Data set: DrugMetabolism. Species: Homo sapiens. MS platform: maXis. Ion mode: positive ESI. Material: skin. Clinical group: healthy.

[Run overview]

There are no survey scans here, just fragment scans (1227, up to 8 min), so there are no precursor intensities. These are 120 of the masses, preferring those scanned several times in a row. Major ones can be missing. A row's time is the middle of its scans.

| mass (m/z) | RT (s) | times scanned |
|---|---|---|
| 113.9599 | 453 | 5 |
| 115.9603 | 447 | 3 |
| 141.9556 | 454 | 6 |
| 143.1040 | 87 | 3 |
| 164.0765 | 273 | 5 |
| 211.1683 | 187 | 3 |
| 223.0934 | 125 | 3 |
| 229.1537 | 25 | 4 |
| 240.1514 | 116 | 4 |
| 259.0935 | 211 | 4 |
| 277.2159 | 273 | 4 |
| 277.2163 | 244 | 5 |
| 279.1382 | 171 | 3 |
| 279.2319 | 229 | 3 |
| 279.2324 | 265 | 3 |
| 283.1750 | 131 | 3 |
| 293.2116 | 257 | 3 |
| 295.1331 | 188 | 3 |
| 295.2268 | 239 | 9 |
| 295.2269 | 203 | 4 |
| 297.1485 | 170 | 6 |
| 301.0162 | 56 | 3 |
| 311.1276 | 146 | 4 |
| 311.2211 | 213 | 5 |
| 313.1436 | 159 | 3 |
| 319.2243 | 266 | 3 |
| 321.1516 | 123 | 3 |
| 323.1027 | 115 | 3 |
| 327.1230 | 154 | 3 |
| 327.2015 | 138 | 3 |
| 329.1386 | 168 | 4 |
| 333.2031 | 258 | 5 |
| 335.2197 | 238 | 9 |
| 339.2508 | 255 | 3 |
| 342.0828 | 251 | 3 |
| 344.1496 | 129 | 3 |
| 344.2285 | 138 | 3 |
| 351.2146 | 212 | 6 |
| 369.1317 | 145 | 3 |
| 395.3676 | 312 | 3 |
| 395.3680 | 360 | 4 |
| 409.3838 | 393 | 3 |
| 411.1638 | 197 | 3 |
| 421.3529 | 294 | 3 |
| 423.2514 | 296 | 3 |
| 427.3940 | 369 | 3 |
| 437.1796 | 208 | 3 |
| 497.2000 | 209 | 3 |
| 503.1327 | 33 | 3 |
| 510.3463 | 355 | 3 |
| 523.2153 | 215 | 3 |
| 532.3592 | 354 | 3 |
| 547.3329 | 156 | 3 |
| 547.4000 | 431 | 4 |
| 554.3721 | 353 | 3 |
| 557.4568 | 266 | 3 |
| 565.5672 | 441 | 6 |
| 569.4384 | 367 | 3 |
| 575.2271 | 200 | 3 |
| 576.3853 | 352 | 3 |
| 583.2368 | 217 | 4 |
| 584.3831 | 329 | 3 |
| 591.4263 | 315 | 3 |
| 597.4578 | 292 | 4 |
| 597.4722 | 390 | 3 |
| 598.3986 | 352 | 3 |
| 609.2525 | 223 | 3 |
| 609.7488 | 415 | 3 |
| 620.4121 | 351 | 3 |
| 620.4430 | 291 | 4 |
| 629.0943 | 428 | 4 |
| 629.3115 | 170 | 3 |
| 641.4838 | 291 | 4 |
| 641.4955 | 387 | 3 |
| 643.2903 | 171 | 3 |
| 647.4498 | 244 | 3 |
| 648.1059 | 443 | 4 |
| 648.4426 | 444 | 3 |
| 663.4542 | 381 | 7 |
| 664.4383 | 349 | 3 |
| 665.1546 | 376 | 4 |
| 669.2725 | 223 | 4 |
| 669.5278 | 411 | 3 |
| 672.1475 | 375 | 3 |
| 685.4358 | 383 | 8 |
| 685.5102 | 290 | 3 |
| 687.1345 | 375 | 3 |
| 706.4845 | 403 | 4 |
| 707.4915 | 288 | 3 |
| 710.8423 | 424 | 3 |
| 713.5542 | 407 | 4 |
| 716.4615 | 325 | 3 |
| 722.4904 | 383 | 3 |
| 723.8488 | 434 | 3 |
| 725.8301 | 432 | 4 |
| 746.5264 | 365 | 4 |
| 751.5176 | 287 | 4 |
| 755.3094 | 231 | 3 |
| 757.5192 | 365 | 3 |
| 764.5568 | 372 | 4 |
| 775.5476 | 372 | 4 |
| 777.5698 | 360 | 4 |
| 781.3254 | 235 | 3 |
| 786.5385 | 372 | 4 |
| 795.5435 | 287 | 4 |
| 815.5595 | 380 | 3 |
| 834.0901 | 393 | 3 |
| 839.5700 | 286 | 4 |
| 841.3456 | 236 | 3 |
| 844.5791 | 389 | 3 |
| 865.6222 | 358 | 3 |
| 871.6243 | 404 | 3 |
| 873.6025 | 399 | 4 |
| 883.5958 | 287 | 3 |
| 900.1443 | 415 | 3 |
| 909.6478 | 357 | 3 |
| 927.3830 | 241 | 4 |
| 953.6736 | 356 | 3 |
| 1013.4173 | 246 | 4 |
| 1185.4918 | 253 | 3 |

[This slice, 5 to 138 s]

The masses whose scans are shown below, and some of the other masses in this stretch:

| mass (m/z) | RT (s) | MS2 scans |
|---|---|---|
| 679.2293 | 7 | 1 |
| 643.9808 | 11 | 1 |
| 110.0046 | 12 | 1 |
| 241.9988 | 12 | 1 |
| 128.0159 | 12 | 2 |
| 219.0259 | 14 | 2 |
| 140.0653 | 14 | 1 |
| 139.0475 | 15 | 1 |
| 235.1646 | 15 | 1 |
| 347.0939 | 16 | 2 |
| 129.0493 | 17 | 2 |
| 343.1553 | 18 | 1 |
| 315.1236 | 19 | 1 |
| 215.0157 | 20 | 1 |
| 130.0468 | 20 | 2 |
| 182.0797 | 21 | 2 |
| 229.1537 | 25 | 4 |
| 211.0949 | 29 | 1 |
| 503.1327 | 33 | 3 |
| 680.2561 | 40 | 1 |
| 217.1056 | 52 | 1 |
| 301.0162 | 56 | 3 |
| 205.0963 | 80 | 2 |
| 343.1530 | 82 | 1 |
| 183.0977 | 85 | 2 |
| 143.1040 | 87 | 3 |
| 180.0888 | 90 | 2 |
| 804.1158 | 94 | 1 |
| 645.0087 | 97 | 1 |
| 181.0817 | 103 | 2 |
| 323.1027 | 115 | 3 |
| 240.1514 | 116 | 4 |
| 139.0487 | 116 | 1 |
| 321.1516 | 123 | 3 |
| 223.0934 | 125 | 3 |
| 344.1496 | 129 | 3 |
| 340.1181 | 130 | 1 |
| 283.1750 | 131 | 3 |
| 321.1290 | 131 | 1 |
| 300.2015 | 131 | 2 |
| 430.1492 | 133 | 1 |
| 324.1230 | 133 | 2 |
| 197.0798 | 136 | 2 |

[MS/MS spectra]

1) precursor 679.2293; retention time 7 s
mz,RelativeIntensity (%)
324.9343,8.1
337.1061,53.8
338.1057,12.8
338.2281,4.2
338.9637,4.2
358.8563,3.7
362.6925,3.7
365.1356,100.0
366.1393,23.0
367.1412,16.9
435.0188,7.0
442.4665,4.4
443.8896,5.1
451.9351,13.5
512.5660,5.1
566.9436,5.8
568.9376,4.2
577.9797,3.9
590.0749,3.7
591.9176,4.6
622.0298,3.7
Tentative formulas, best first: C26H39N4O17+ 0.23. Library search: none.

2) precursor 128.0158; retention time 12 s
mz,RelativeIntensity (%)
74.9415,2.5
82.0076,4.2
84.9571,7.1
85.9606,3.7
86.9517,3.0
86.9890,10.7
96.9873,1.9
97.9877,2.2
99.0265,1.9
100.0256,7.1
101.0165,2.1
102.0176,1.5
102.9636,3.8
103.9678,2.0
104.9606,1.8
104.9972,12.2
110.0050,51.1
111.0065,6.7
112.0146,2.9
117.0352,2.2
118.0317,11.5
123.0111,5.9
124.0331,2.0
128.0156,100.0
Mass differences fit H2O to 110.0050. Tentatively Pyrithione, On1ccccc1=S (C5H5NOS, [M+H]+).
Possible structures for C5H5NOS [M+H]+ (probability):
- Pyrithione, On1ccccc1=S, p=0.64
- not listed, p=0.36

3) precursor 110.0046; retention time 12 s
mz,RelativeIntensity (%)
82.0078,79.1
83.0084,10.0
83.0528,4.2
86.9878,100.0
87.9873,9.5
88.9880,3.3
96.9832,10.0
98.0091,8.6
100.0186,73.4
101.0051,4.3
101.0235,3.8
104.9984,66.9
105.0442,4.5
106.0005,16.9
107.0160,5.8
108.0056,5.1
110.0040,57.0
Elutes with scan 2, and the two masses fit one molecule, C5H5NOS, as [M+H]+ there and [M+H-H2O]+ here. The ion is then C5H4NS+.

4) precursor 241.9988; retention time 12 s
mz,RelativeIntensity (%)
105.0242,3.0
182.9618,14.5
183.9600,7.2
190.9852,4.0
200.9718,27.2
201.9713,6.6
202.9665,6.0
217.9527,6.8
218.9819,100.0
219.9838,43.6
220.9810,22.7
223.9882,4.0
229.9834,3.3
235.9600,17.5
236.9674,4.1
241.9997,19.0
Likely inorganic or metal-containing ion.

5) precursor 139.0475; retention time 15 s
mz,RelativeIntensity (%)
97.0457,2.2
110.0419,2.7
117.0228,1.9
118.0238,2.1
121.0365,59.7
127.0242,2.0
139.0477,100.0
Mass differences fit H2O to 121.0365. Composition C4H8N2NaO2+; not identified further. A better scan would help confirm this.

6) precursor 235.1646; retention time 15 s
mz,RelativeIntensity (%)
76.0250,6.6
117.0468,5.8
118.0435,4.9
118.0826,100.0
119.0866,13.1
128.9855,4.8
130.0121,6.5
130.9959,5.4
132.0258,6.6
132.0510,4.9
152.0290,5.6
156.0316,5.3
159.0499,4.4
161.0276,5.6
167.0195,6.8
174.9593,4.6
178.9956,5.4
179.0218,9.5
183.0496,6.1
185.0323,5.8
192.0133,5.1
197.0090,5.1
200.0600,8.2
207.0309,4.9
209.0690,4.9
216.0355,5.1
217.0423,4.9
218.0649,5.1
Composition C10H23N2O4+; not identified further. A better scan would help confirm this. Much of the strong signal is not assigned to this ion.

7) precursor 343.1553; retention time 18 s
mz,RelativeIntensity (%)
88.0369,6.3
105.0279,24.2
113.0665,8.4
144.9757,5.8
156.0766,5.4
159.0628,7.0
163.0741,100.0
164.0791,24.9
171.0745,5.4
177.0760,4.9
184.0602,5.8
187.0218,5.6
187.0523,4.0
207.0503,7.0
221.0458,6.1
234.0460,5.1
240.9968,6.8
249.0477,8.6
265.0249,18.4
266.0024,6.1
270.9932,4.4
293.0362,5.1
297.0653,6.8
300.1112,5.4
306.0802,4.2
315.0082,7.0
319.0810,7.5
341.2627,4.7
[M+H]+ of C20H22O5; a weak lead is Di(propylene glycol) dibenzoate, CC(COCC(C)OC(=O)c1ccccc1)OC(=O)c1ccccc1 or something close to it.
Possible structures for C20H22O5 [M+H]+ (probability):
- Di(propylene glycol) dibenzoate, CC(COCC(C)OC(=O)c1ccccc1)OC(=O)c1ccccc1, p=0.43
- not listed, p=0.57

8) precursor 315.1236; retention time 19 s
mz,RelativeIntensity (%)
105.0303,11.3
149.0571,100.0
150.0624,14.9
Best ion formula, uncertain: C18H19O5+. A better scan would help confirm this. Much of the strong signal is not assigned to this ion.

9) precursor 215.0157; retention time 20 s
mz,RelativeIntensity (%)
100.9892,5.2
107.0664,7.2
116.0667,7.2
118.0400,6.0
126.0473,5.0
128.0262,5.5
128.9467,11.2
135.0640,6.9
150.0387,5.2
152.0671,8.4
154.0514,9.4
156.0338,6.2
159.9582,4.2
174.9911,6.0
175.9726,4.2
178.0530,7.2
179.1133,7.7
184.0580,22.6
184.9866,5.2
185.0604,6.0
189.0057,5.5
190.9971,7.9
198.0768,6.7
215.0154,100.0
Composition C6H8NaO7+; not identified further. This ion alone may not settle the call.

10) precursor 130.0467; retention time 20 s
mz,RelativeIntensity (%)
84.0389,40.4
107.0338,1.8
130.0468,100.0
Composition C3H9NNaO3+; not identified further. A better scan would help confirm this.

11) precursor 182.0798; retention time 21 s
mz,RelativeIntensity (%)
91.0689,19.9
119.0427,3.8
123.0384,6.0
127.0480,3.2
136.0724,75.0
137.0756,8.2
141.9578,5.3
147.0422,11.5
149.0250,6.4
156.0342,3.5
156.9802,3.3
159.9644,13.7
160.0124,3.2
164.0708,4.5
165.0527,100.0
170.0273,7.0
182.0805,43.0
Mass differences fit NH3 to 165.0527, H2O + NH3 to 147.0422. Composition C9H12NO3+; not identified further. A better scan would help confirm this.

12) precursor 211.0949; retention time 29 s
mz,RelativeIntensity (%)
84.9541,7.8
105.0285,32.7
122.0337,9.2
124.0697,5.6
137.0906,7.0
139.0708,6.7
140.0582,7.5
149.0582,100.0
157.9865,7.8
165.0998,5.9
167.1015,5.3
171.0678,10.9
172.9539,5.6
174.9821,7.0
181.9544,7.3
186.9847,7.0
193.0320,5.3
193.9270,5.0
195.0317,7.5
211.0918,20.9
Likely 2-(2-Hydroxyethoxy)ethyl benzoate, O=C(OCCOCCO)c1ccccc1 (C11H14O4, [M+H]+). A better scan would help confirm this.
Possible structures for C11H14O4 [M+H]+ (probability):
- 2-(2-Hydroxyethoxy)ethyl benzoate, O=C(OCCOCCO)c1ccccc1, p=0.77
- not listed, p=0.23

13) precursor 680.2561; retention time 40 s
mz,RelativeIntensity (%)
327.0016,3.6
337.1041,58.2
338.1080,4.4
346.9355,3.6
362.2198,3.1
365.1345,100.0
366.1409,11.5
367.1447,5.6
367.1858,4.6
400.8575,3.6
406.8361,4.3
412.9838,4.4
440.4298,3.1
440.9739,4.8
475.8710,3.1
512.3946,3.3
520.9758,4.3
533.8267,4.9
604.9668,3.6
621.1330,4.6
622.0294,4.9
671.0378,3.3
Tentative formulas, best first: C32H42NO15+ 0.17. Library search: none.

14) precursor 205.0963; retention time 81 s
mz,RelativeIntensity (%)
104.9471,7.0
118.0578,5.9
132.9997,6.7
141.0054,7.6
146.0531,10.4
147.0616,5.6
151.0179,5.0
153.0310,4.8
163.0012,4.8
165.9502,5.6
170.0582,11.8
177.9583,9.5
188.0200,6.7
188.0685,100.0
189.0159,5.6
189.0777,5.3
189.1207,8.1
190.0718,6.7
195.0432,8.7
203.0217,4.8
Mass differences fit NH3 to 188.0685, H2O + NH3 to 170.0582. C11H13N2O2+; most likely C11H12N2O2 as [M+H]+. No structure assigned.

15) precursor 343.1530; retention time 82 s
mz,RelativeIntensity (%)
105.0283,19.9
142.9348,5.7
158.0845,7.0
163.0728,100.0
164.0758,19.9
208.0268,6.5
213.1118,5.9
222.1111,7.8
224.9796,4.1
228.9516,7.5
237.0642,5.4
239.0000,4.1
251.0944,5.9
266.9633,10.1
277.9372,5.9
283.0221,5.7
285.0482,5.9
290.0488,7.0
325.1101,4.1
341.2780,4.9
Composition C20H23O5+; not identified further. A better scan would help confirm this. Much of the strong signal is not assigned to this ion.

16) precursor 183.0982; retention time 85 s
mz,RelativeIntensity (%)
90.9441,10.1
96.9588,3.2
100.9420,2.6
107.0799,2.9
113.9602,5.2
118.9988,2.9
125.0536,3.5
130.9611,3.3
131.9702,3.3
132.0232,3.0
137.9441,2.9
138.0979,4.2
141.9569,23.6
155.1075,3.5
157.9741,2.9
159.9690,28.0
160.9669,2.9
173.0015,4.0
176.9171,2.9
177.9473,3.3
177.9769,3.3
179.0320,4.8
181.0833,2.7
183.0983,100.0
Likely inorganic or metal-containing ion.

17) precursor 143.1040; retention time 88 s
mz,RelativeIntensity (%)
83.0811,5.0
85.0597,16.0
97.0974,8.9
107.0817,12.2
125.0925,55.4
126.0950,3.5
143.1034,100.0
Mass differences fit H2O to 125.0925, 2 H2O to 107.0817, CH2O2 to 97.0974. Best ion formula, uncertain: C6H16NaO2+. This ion alone may not settle the call.

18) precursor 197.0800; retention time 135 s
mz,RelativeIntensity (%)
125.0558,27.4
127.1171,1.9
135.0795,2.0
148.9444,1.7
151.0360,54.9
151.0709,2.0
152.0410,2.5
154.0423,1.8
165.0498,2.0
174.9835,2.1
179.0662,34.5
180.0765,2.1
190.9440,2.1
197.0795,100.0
Composition C10H13O4+; not identified further. A better scan would help confirm this.

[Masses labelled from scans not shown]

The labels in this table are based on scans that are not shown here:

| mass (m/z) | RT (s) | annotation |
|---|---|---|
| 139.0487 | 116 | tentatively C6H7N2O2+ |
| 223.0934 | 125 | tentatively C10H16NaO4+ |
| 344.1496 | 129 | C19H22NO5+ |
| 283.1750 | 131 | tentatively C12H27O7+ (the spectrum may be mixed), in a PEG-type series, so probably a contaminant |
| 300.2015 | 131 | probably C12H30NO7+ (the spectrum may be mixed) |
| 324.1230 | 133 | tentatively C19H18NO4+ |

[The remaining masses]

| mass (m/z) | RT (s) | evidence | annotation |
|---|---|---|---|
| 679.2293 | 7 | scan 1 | unknown |
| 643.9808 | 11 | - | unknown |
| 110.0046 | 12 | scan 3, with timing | probably [M+H-H2O]+ of the molecule that gives 128.0159 (tentatively Pyrithione) |
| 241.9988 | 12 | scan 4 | probably an inorganic or metal-containing ion |
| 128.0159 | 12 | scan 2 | tentatively Pyrithione, C5H5NOS [M+H]+ |
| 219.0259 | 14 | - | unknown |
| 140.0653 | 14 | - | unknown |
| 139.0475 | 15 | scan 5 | probably C4H8N2NaO2+ |
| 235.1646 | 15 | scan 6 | probably C10H23N2O4+ (the spectrum may be mixed) |
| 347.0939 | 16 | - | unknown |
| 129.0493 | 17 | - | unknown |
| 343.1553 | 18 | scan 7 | tentatively Di(propylene glycol) dibenzoate or an isomer, C20H22O5 [M+H]+, usually a lab contaminant |
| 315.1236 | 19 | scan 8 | tentatively C18H19O5+ (the spectrum may be mixed) |
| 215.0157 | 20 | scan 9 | probably C6H8NaO7+ |
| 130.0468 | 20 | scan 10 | probably C3H9NNaO3+ |
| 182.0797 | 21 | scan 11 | probably C9H12NO3+ |
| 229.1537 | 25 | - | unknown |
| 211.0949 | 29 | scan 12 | likely 2-(2-Hydroxyethoxy)ethyl benzoate, C11H14O4 [M+H]+, usually a lab contaminant |
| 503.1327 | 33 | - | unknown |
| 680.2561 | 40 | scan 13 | unknown |
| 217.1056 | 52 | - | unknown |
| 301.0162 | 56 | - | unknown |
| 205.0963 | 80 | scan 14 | probably C11H12N2O2 [M+H]+ |
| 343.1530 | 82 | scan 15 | probably C20H23O5+ (the spectrum may be mixed) |
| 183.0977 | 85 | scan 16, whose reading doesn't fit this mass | unknown |
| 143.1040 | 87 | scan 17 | tentatively C6H16NaO2+ |
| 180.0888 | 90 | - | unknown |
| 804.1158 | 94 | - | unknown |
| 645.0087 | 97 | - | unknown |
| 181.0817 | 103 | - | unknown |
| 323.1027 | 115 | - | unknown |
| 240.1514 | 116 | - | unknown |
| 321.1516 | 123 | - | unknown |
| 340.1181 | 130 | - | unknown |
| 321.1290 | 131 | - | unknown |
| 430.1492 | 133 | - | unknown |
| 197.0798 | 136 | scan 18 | probably C10H13O4+ |

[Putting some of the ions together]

- At 12 s, 2 masses probably come from one molecule, tentatively Pyrithione (C5H5NOS): 128.0159 [M+H]+ and 110.0046 [M+H-H2O]+.